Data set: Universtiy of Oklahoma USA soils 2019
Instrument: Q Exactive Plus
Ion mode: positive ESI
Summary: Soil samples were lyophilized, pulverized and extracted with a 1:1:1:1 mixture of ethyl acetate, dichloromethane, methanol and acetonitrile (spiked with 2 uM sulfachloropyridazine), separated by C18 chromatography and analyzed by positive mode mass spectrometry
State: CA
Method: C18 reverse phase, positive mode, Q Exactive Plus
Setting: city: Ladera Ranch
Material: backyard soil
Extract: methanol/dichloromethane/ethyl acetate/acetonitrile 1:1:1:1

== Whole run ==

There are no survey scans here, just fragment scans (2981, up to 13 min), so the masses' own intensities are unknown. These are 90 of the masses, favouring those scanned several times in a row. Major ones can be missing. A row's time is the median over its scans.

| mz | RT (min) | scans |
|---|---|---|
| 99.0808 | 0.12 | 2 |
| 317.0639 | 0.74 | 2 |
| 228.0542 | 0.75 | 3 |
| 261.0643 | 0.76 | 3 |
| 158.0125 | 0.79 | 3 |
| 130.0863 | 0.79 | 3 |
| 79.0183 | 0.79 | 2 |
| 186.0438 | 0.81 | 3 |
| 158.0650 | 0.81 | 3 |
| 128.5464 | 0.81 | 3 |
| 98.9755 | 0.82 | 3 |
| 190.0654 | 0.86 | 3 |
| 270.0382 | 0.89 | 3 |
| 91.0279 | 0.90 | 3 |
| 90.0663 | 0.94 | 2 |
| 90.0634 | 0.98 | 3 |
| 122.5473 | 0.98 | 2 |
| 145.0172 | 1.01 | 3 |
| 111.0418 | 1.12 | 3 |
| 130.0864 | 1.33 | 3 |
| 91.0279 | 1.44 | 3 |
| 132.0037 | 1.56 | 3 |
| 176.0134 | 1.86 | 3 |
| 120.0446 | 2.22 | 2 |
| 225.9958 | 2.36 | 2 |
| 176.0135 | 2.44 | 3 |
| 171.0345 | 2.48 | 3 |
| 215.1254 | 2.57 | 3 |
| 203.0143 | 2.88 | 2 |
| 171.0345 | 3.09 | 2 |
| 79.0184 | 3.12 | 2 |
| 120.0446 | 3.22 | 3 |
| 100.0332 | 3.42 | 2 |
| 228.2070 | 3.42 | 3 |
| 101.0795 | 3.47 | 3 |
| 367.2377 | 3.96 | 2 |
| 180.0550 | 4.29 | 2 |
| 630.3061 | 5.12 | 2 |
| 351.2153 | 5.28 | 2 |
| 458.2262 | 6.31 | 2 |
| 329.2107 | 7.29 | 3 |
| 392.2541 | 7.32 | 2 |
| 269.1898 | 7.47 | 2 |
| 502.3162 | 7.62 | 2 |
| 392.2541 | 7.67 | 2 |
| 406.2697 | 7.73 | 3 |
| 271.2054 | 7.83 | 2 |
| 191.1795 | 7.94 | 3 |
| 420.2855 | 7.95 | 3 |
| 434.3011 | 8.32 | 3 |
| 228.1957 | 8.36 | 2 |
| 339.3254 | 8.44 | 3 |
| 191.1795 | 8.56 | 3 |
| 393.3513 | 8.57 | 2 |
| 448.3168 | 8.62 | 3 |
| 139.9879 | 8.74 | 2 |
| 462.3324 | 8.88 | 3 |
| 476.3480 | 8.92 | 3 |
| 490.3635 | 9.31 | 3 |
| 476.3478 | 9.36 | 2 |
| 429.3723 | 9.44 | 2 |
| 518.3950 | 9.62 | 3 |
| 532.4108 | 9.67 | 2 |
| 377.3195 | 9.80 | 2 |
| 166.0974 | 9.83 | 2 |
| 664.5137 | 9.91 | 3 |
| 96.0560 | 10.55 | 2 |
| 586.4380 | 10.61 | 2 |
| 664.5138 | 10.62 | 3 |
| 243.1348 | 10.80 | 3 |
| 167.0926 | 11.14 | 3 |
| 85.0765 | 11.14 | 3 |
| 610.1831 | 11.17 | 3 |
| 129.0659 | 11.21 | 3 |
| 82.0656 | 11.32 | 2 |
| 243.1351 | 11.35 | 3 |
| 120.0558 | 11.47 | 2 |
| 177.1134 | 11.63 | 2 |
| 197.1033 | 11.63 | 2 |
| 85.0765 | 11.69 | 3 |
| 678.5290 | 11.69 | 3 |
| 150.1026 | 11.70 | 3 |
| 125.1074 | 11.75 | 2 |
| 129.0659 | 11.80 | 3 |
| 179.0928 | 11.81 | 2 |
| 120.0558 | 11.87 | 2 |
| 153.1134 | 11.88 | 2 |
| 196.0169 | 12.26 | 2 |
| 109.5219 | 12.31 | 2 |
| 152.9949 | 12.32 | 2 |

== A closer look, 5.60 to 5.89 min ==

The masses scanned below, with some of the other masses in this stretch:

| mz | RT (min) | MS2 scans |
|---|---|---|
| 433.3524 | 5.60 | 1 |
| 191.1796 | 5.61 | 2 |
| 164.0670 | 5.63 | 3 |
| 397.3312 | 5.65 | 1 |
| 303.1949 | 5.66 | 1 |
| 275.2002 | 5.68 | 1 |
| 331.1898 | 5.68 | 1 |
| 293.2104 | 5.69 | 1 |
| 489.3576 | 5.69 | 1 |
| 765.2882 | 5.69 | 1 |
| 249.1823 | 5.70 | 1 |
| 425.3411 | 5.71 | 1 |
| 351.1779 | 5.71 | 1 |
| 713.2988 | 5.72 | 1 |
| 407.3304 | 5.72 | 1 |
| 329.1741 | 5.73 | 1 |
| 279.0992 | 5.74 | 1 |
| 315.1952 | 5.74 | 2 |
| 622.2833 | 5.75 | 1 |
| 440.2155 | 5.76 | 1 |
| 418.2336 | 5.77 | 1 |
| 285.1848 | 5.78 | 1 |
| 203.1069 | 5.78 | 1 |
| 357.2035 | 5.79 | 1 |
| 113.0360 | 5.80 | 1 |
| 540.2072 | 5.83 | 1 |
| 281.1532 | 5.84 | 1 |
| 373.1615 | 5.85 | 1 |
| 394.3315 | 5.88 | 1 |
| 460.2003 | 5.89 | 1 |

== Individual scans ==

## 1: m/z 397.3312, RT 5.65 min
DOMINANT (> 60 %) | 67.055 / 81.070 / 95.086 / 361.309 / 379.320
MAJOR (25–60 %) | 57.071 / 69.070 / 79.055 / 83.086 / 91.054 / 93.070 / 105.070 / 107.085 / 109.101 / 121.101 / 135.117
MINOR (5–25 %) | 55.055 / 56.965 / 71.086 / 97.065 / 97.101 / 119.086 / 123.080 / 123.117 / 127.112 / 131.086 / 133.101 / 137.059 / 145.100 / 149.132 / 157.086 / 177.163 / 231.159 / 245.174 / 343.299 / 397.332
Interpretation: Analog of FA 22:1; mass difference +58.0055, +C2H2O2. Formula C24H44O4, [M+H]+. The scaffold is a hypothesis.
Fragment ions: 397.332 = C24H45O4+ precursor | 379.320 = C24H43O3+ (H2O lost) | 361.309 = C24H41O2+ (2 H2O lost) | 177.163 = C13H21+ | 157.086 = C8H13O3+ | 149.132 = C11H17+ | 137.059 = C8H9O2+ | 135.117 = C10H15+ | 127.112 = C8H15O+ | 123.117 = C9H15+ | 121.101 = C9H13+ | 109.101 = C8H13+ | 107.085 = C8H11+ | 97.101 = C7H13+ | 97.065 = C6H9O+ | 95.086 = C7H11+ | 93.070 = C7H9+ | 83.086 = C6H11+ | 81.070 = C6H9+ | 79.055 = C6H7+ | 71.086 = C5H11+ | 69.070 = C5H9+ | 67.055 = C5H7+ | 57.071 = C4H9+ | 55.055 = C4H7+

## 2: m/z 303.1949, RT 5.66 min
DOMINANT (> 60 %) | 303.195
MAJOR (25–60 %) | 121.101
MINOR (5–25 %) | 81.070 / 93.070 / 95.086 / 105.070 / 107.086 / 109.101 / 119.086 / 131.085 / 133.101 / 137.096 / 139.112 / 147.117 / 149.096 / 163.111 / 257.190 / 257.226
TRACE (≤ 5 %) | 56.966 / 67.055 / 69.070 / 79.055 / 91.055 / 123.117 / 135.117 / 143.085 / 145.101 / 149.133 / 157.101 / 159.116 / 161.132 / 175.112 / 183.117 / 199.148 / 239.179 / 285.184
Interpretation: C19H27O3+; most likely C19H26O3 as [M+H]+. No structure assigned.
Ranked candidates for C19H26O3 [M+H]+: CC1(C(=O)O)CCCC2(C)C3=CCC4CC3(CCC12)CC4=O, p=0.14 | CC12CCCC3(COC1=O)C1CCC4CC1(CCC23)CC4=O, p=0.10 | CC12CCCC3(OC1=O)C2CCC12CC(=O)C(CCC13C)C2, p=0.05 | not listed, p=0.71
Fragment ions: 303.195 = C19H27O3+ precursor | 285.184 = C19H25O2+ (H2O lost) | 257.190 = C18H25O+ (CH2O2 lost) | 239.179 = C18H23+ (CH2O2 + H2O lost) | 199.148 = C15H19+ (C4H8O3 lost) | 183.117 = C14H15+ (C5H12O3 lost) | 175.112 = C12H15O+ (C7H12O2 lost) | 163.111 = C11H15O+ (C8H12O2 lost) | 161.132 = C12H17+ (C7H10O3 lost) | 157.101 = C12H13+ (C7H14O3 lost) | 149.133 = C11H17+ (C8H10O3 lost) | 149.096 = C10H13O+ (C9H14O2 lost) | 147.117 = C11H15+ (C8H12O3 lost) | 145.101 = C11H13+ (C8H14O3 lost) | 143.085 = C11H11+ (C8H16O3 lost) | 139.112 = C9H15O+ (C10H12O2 lost) | 137.096 = C9H13O+ (C10H14O2 lost) | 135.117 = C10H15+ (C9H12O3 lost) | 133.101 = C10H13+ (C9H14O3 lost) | 131.085 = C10H11+ (C9H16O3 lost) | 123.117 = C9H15+ (C10H12O3 lost) | 121.101 = C9H13+ (C10H14O3 lost) | 119.086 = C9H11+ (C10H16O3 lost) | 109.101 = C8H13+ (C11H14O3 lost) | 107.086 = C8H11+ (C11H16O3 lost) | 105.070 = C8H9+ (C11H18O3 lost) | 95.086 = C7H11+ | 93.070 = C7H9+ | 91.055 = C7H7+ | 81.070 = C6H9+ | 79.055 = C6H7+ | 69.070 = C5H9+ | 67.055 = C5H7+

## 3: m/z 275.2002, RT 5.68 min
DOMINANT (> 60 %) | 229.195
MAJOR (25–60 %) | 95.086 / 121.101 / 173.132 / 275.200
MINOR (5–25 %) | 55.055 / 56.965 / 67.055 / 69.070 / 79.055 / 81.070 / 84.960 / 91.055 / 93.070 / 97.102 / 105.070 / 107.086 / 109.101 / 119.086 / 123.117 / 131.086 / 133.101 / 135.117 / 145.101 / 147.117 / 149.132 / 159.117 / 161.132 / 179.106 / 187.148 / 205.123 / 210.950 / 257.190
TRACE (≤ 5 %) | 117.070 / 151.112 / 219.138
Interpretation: The ion is C18H27O2+.
Fragment ions: 275.200 = C18H27O2+ precursor | 257.190 = C18H25O+ (H2O lost) | 229.195 = C17H25+ (CH2O2 lost) | 205.123 = C13H17O2+ (C5H10 lost) | 187.148 = C14H19+ (C4H8O2 lost) | 179.106 = C11H15O2+ (C7H12 lost) | 173.132 = C13H17+ (C5H10O2 lost) | 161.132 = C12H17+ (C6H10O2 lost) | 159.117 = C12H15+ (C6H12O2 lost) | 151.112 = C10H15O+ (C8H12O lost) | 149.132 = C11H17+ (C7H10O2 lost) | 147.117 = C11H15+ (C7H12O2 lost) | 145.101 = C11H13+ (C7H14O2 lost) | 135.117 = C10H15+ (C8H12O2 lost) | 133.101 = C10H13+ (C8H14O2 lost) | 131.086 = C10H11+ (C8H16O2 lost) | 123.117 = C9H15+ (C9H12O2 lost) | 121.101 = C9H13+ (C9H14O2 lost) | 119.086 = C9H11+ (C9H16O2 lost) | 117.070 = C9H9+ (C9H18O2 lost) | 109.101 = C8H13+ (C10H14O2 lost) | 107.086 = C8H11+ (C10H16O2 lost) | 105.070 = C8H9+ (C10H18O2 lost) | 97.102 = C7H13+ (C11H14O2 lost) | 95.086 = C7H11+ (C11H16O2 lost) | 93.070 = C7H9+ (C11H18O2 lost) | 91.055 = C7H7+ (C11H20O2 lost) | 81.070 = C6H9+ (C12H18O2 lost) | 79.055 = C6H7+ (C12H20O2 lost) | 69.070 = C5H9+ | 67.055 = C5H7+ | 55.055 = C4H7+

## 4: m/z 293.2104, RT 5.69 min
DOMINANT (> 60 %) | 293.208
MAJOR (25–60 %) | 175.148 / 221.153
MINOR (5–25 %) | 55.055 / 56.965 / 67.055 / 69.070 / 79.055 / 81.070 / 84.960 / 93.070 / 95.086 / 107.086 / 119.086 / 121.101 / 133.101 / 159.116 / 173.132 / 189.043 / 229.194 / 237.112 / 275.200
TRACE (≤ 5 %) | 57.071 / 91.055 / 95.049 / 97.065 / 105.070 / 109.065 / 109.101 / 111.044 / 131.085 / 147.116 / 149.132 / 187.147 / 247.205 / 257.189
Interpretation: Losses from the precursor: H2O to 275.200, CH2O2 + H2O to 229.194. By mass alone: 149.132 C11H17+, 133.101 C10H13+, 131.085 C10H11+, 121.101 C9H13+, 119.086 C9H11+, 111.044 C6H7O2+, 109.101 C8H13+, 109.065 C7H9O+, 107.086 C8H11+, 105.070 C8H9+, 97.065 C6H9O+, 95.086 C7H11+, 95.049 C6H7O+, 93.070 C7H9+, 91.055 C7H7+, 81.070 C6H9+, 79.055 C6H7+, 69.070 C5H9+, 67.055 C5H7+, 57.071 C4H9+, 55.055 C4H7+.

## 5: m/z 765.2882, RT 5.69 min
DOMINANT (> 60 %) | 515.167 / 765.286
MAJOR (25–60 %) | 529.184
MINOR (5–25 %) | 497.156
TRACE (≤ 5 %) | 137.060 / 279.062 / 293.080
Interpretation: C42H46NaO12+; most likely C42H46O12 as [M+Na]+. No structure assigned.
Ranked candidates for C42H46O12 [M+Na]+: diarctigenin, COc1ccc(CC2COC(=O)C2Cc2cc(OC)c(O)c(-c3cc(CC4C(=O)OCC4Cc4ccc(OC)c(OC)c4)cc(OC)c3O)c2)cc1OC, p=0.43 | COc1ccc(CC2COC(=O)C2Cc2ccc(Oc3cc(CC4C(=O)OCC4Cc4ccc(OC)c(OC)c4)cc(OC)c3O)c(OC)c2)cc1OC, p=0.07 | not listed, p=0.50
Fragment ions: 765.286 = C42H46NaO12+ precursor | 529.184 = C29H30NaO8+ | 515.167 = C28H28NaO8+ | 497.156 = C28H26NaO7+

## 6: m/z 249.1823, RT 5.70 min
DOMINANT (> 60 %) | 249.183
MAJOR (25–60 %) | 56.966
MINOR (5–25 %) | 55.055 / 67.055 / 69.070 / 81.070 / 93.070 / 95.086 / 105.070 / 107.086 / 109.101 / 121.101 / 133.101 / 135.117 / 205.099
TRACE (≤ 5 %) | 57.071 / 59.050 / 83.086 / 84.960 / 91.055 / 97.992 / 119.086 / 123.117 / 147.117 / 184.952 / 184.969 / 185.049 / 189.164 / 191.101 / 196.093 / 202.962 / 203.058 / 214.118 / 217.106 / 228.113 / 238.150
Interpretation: The ion is C14H26NaO2+. Another ion of the same compound would help confirm this.
Fragment ions: 249.183 = C14H26NaO2+ precursor | 189.164 = C14H21+ | 147.117 = C11H15+ | 135.117 = C10H15+ | 133.101 = C10H13+ | 123.117 = C9H15+ (C5H11NaO2 lost) | 121.101 = C9H13+ | 119.086 = C9H11+ | 109.101 = C8H13+ (C6H13NaO2 lost) | 107.086 = C8H11+ | 105.070 = C8H9+ | 95.086 = C7H11+ (C7H15NaO2 lost) | 93.070 = C7H9+ | 91.055 = C7H7+ | 83.086 = C6H11+ (C8H15NaO2 lost) | 81.070 = C6H9+ (C8H17NaO2 lost) | 69.070 = C5H9+ (C9H17NaO2 lost) | 67.055 = C5H7+ (C9H19NaO2 lost) | 59.050 = C3H7O+ (C11H19NaO lost) | 57.071 = C4H9+ (C10H17NaO2 lost) | 55.055 = C4H7+ (C10H19NaO2 lost)

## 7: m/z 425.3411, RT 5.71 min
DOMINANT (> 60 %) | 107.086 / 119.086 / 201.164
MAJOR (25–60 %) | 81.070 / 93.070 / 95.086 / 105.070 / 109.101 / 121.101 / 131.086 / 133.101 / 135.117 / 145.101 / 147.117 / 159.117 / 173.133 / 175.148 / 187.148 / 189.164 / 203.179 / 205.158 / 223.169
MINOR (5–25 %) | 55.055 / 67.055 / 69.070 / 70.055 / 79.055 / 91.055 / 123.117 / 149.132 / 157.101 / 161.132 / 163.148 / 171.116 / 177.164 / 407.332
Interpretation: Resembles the [M+H]+ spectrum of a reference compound (CC(=CCCC(C)C1CCC2(C)C3=CCC4C(C)(C)C(=O)CCC4(C)C3CCC12C)C(=O)O, m/z 455.3520); the precursor differs by -CH2O. That gives C29H44O2 ([M+H]+). The scaffold is a hypothesis.
Fragment ions: 407.332 = C29H43O+ (H2O lost) | 205.158 = C14H21O+ | 203.179 = C15H23+ | 201.164 = C15H21+ | 189.164 = C14H21+ | 187.148 = C14H19+ | 177.164 = C13H21+ | 175.148 = C13H19+ | 173.133 = C13H17+ | 163.148 = C12H19+ | 161.132 = C12H17+ | 159.117 = C12H15+ | 149.132 = C11H17+ | 147.117 = C11H15+ | 145.101 = C11H13+ | 135.117 = C10H15+ | 133.101 = C10H13+ | 131.086 = C10H11+ | 123.117 = C9H15+ | 121.101 = C9H13+ | 119.086 = C9H11+ | 109.101 = C8H13+ | 107.086 = C8H11+ | 105.070 = C8H9+ | 95.086 = C7H11+ | 93.070 = C7H9+ | 91.055 = C7H7+ | 81.070 = C6H9+ | 79.055 = C6H7+ | 69.070 = C5H9+ | 67.055 = C5H7+ | 55.055 = C4H7+

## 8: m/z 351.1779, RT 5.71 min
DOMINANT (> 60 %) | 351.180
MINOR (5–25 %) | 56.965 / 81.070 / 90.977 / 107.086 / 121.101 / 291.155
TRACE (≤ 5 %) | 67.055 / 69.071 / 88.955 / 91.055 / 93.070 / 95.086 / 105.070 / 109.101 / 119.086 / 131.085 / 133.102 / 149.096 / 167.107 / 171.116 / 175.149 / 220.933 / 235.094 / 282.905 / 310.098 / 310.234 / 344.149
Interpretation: By mass alone: 149.096 C10H13O+, 133.102 C10H13+, 131.085 C10H11+, 121.101 C9H13+, 119.086 C9H11+, 109.101 C8H13+, 107.086 C8H11+, 105.070 C8H9+, 95.086 C7H11+, 93.070 C7H9+, 91.055 C7H7+, 81.070 C6H9+, 69.071 C5H9+, 67.055 C5H7+. Commonly read as 91.055 (benzyl or tropylium), though other structures fit.

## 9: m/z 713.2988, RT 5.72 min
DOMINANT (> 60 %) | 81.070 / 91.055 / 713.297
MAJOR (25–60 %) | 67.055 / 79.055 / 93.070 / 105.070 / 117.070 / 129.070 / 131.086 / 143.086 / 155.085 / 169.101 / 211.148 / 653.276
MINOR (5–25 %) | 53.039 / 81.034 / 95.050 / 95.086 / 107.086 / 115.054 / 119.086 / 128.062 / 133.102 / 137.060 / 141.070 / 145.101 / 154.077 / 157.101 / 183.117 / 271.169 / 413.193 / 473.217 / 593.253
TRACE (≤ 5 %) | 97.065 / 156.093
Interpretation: By mass alone: 169.101 C13H13+, 157.101 C12H13+, 155.085 C12H11+, 145.101 C11H13+, 143.086 C11H11+, 141.070 C11H9+, 133.102 C10H13+, 131.086 C10H11+, 129.070 C10H9+, 119.086 C9H11+, 117.070 C9H9+, 115.054 C9H7+, 107.086 C8H11+, 105.070 C8H9+, 97.065 C6H9O+, 95.086 C7H11+, 95.050 C6H7O+, 93.070 C7H9+, 91.055 C7H7+, 81.070 C6H9+, 81.034 C5H5O+, 79.055 C6H7+. Commonly read as 91.055 (benzyl or tropylium), though other structures fit. Candidate ion formulas, none certain: C29H49N2O18+ 0.33.

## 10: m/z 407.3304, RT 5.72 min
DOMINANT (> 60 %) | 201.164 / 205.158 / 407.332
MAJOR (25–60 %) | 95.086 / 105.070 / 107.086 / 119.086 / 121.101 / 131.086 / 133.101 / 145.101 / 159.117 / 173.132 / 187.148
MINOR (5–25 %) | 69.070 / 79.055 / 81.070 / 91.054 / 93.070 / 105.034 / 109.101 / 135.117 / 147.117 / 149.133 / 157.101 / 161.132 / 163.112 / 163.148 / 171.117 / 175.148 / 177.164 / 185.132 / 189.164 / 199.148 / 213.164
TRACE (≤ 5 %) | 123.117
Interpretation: Comes out with scan 7, and together they fit one molecule, C29H44O2, as [M+H]+ there and [M+H-H2O]+ here. So this ion is probably C29H43O+.
Fragment ions: 407.332 = C29H43O+ precursor | 213.164 = C16H21+ (C13H22O lost) | 205.158 = C14H21O+ | 201.164 = C15H21+ | 199.148 = C15H19+ | 189.164 = C14H21+ | 187.148 = C14H19+ | 185.132 = C14H17+ | 177.164 = C13H21+ | 175.148 = C13H19+ | 173.132 = C13H17+ | 171.117 = C13H15+ | 163.148 = C12H19+ | 163.112 = C11H15O+ | 161.132 = C12H17+ | 159.117 = C12H15+ | 157.101 = C12H13+ | 149.133 = C11H17+ | 147.117 = C11H15+ | 145.101 = C11H13+ | 135.117 = C10H15+ | 133.101 = C10H13+ | 131.086 = C10H11+ | 123.117 = C9H15+ | 121.101 = C9H13+ | 119.086 = C9H11+ | 109.101 = C8H13+ | 107.086 = C8H11+ | 105.070 = C8H9+ | 105.034 = C7H5O+ | 95.086 = C7H11+ | 93.070 = C7H9+ | 91.054 = C7H7+ | 81.070 = C6H9+ | 79.055 = C6H7+ | 69.070 = C5H9+

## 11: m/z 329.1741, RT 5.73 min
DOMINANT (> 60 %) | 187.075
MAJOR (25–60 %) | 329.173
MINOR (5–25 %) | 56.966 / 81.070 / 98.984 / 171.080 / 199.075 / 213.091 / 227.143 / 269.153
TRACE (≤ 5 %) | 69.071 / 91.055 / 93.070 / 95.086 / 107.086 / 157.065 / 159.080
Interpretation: The ion is C20H25O4+.
Fragment ions: 329.173 = C20H25O4+ precursor | 269.153 = C18H21O2+ (C2H4O2 lost) | 227.143 = C16H19O+ (C4H6O3 lost) | 213.091 = C14H13O2+ (C6H12O2 lost) | 199.075 = C13H11O2+ (C7H14O2 lost) | 187.075 = C12H11O2+ (C8H14O2 lost) | 171.080 = C12H11O+ (C8H14O3 lost) | 157.065 = C11H9O+ (C9H16O3 lost) | 95.086 = C7H11+ | 81.070 = C6H9+

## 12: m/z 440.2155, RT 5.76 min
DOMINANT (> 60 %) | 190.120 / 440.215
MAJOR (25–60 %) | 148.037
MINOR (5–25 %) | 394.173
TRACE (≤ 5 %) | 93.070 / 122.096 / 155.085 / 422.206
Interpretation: C22H31N3NaO5+; most likely C22H31N3O5 as [M+Na]+. No structure assigned.
Fragment ions: 440.215 = C22H31N3NaO5+ precursor | 394.173 = C20H25N3NaO4+ (C2H6O lost) | 190.120 = C10H17NNaO+ | 155.085 = C12H11+ | 148.037 = C6H7NNaO2+

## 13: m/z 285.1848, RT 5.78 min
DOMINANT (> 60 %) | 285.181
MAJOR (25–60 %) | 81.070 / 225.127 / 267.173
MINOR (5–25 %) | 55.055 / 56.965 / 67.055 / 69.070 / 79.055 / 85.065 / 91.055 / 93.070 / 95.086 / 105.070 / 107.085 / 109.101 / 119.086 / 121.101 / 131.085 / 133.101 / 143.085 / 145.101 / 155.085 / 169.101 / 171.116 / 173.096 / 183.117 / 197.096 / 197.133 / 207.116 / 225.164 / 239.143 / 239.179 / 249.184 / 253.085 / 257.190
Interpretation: Losses from the precursor: CO to 257.190, CH2O2 to 239.179, C2H6O to 239.143, C2H4O2 to 225.164. By mass alone: 169.101 C13H13+, 155.085 C12H11+, 145.101 C11H13+, 143.085 C11H11+, 133.101 C10H13+, 131.085 C10H11+, 121.101 C9H13+, 119.086 C9H11+, 109.101 C8H13+, 107.085 C8H11+, 105.070 C8H9+, 95.086 C7H11+, 93.070 C7H9+, 91.055 C7H7+, 85.065 C5H9O+, 81.070 C6H9+, 79.055 C6H7+, 69.070 C5H9+, 67.055 C5H7+, 55.055 C4H7+. Commonly read as 91.055 (benzyl or tropylium), though other structures fit.

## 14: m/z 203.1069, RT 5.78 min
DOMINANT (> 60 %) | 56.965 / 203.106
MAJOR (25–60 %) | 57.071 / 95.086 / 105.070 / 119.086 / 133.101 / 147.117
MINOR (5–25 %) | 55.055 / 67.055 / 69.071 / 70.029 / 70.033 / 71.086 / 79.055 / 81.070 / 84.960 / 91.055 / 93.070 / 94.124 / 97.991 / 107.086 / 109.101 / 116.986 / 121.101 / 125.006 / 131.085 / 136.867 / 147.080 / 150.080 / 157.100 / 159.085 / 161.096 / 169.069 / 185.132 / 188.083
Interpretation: Ion formula probably C13H15O2+.
Fragment ions: 203.106 = C13H15O2+ precursor | 161.096 = C11H13O+ (C2H2O lost) | 147.117 = C11H15+ (C2O2 lost) | 147.080 = C10H11O+ (C3H4O lost) | 133.101 = C10H13+ (C3H2O2 lost) | 131.085 = C10H11+ (C3H4O2 lost) | 121.101 = C9H13+ (C4H2O2 lost) | 119.086 = C9H11+ (C4H4O2 lost) | 107.086 = C8H11+ (C5H4O2 lost) | 105.070 = C8H9+ (C5H6O2 lost) | 95.086 = C7H11+ (C6H4O2 lost) | 93.070 = C7H9+ (C6H6O2 lost) | 91.055 = C7H7+ (C6H8O2 lost) | 81.070 = C6H9+ (C7H6O2 lost) | 79.055 = C6H7+ (C7H8O2 lost) | 71.086 = C5H11+ (C8H4O2 lost) | 69.071 = C5H9+ (C8H6O2 lost) | 67.055 = C5H7+ (C8H8O2 lost) | 57.071 = C4H9+ (C9H6O2 lost) | 55.055 = C4H7+ (C9H8O2 lost)

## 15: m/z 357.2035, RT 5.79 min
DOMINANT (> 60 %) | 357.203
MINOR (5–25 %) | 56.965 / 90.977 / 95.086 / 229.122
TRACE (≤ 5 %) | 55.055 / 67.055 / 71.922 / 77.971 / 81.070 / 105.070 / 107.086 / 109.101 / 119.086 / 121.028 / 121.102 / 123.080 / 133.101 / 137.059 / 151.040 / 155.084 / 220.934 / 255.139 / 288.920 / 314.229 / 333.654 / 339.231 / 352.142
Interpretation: Ion formula probably C20H30NaO4+.
Fragment ions: 357.203 = C20H30NaO4+ precursor | 255.139 = C17H19O2+ | 229.122 = C15H17O2+ | 151.040 = C8H7O3+ | 137.059 = C8H9O2+ | 133.101 = C10H13+ | 123.080 = C8H11O+ | 121.102 = C9H13+ | 121.028 = C7H5O2+ | 119.086 = C9H11+ | 109.101 = C8H13+ | 107.086 = C8H11+ | 105.070 = C8H9+ | 95.086 = C7H11+ | 81.070 = C6H9+ | 67.055 = C5H7+ | 55.055 = C4H7+

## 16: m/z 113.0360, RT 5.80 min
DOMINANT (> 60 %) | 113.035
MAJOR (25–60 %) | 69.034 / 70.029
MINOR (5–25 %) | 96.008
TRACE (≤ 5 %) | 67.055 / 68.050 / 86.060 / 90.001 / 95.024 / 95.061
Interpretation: Tentatively Uracil, O=c1cc[nH]c(=O)[nH]1 (C4H4N2O2, [M+H]+).
Ranked candidates for C4H4N2O2 [M+H]+: Uracil, O=c1cc[nH]c(=O)[nH]1, p=0.52 | not listed, p=0.48
Fragment ions: 113.035 = C4H5N2O2+ precursor | 96.008 = C4H2NO2+ (NH3 lost) | 95.024 = C4H3N2O+ (H2O lost) | 70.029 = C3H4NO+ (HNCO lost)

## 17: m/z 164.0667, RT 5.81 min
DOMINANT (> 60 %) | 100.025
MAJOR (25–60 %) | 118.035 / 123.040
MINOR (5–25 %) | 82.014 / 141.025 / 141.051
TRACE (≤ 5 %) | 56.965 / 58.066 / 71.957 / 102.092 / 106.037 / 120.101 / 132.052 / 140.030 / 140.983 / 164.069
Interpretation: Reads as magnesium adduct ion (MgC6H10N3O+).

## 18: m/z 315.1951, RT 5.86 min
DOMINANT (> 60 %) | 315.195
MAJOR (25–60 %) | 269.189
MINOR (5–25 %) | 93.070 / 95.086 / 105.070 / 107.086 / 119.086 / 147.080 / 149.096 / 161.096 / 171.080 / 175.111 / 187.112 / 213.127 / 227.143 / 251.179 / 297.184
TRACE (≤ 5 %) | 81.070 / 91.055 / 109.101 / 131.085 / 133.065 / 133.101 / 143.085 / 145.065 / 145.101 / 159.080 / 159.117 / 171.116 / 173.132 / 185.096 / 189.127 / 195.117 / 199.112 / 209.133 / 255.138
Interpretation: Tentatively CC(C)c1ccc2c(c1)C(=O)CC1C(C)(C(=O)O)CCCC21C or a related isomer (C20H26O3, [M+H]+).
Ranked candidates for C20H26O3 [M+H]+: CC(C)c1ccc2c(c1)C(=O)CC1C(C)(C(=O)O)CCCC21C, p=0.48 | CC(C)c1cc2c(cc1O)C1(C)CCCC3(C)C(=O)OC(C2)C31, p=0.06 | CC(C)c1cc2c(cc1O)C13CCCC(C)(COC1=O)C3CC2, p=0.04 | not listed, p=0.42
Fragment ions: 315.195 = C20H27O3+ precursor | 297.184 = C20H25O2+ (H2O lost) | 269.189 = C19H25O+ (CH2O2 lost) | 255.138 = C17H19O2+ (C3H8O lost) | 251.179 = C19H23+ (CH2O2 + H2O lost) | 227.143 = C16H19O+ (C4H8O2 lost) | 213.127 = C15H17O+ (C5H10O2 lost) | 209.133 = C16H17+ (C4H10O3 lost) | 199.112 = C14H15O+ (C6H12O2 lost) | 195.117 = C15H15+ (C5H12O3 lost) | 189.127 = C13H17O+ (C7H10O2 lost) | 187.112 = C13H15O+ (C7H12O2 lost) | 185.096 = C13H13O+ (C7H14O2 lost) | 175.111 = C12H15O+ (C8H12O2 lost) | 173.132 = C13H17+ (C7H10O3 lost) | 171.116 = C13H15+ (C7H12O3 lost) | 171.080 = C12H11O+ (C8H16O2 lost) | 161.096 = C11H13O+ (C9H14O2 lost) | 159.117 = C12H15+ (C8H12O3 lost) | 159.080 = C11H11O+ (C9H16O2 lost) | 149.096 = C10H13O+ (C10H14O2 lost) | 147.080 = C10H11O+ (C10H16O2 lost) | 145.101 = C11H13+ (C9H14O3 lost) | 145.065 = C10H9O+ (C10H18O2 lost) | 143.085 = C11H11+ (C9H16O3 lost) | 133.101 = C10H13+ (C10H14O3 lost) | 133.065 = C9H9O+ (C11H18O2 lost) | 131.085 = C10H11+ (C10H16O3 lost) | 119.086 = C9H11+ (C11H16O3 lost) | 109.101 = C8H13+ | 107.086 = C8H11+ | 105.070 = C8H9+ | 95.086 = C7H11+ | 93.070 = C7H9+ | 91.055 = C7H7+ | 81.070 = C6H9+

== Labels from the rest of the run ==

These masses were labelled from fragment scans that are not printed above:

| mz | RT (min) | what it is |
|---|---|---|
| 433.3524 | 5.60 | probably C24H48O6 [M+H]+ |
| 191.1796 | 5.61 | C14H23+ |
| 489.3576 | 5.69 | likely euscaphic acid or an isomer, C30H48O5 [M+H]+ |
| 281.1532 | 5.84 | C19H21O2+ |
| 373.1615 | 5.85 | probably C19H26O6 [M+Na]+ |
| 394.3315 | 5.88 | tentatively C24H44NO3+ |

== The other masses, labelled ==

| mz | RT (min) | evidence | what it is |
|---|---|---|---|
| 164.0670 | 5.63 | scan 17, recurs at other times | probably a magnesium adduct ion (perhaps background, or a peak's tail) |
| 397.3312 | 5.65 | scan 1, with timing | probably [M+H-2H2O]+ of the molecule that gives 433.3524 (C24H48O6) |
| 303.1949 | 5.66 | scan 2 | probably C19H26O3 [M+H]+ |
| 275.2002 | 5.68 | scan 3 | C18H27O2+ |
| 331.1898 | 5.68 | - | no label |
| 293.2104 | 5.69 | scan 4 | no label |
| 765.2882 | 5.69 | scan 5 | probably C42H46O12 [M+Na]+ |
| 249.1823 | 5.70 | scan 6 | probably C14H26NaO2+ |
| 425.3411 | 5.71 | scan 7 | probably C29H44O2 [M+H]+ |
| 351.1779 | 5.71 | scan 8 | no label |
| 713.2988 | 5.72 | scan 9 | no label |
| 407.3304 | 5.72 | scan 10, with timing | probably [M+H-H2O]+ of the molecule that gives 425.3411 (C29H44O2) |
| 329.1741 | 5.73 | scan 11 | C20H25O4+ |
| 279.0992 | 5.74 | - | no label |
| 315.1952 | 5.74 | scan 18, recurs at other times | tentatively CC(C)c1ccc2c(c1)C(=O)CC1C(C)(C(=O)O)CCCC21C or an isomer, C20H26O3 [M+H]+ (perhaps background, or a peak's tail) |
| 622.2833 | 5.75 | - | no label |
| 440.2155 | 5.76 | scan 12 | probably C22H31N3O5 [M+Na]+ |
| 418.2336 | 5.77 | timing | probably [M+H]+ of the molecule that gives 440.2155 (C22H31N3O5) |
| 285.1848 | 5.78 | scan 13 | no label |
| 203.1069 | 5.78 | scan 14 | tentatively C13H15O2+ |
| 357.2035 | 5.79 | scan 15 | tentatively C20H30NaO4+ |
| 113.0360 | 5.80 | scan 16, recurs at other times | tentatively Uracil, C4H4N2O2 [M+H]+ (perhaps background, or a peak's tail) |
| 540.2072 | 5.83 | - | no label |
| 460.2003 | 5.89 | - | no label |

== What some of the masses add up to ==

- At 5.60 min, 2 masses probably come from one molecule, C24H48O6: 433.3524 [M+H]+ and 397.3312 [M+H-2H2O]+.
- At 5.71 min, 2 masses probably come from one molecule, C29H44O2: 425.3411 [M+H]+ and 407.3304 [M+H-H2O]+.
- At 5.76 min, 2 masses probably come from one molecule, C22H31N3O5: 440.2155 [M+Na]+ and 418.2336 [M+H]+.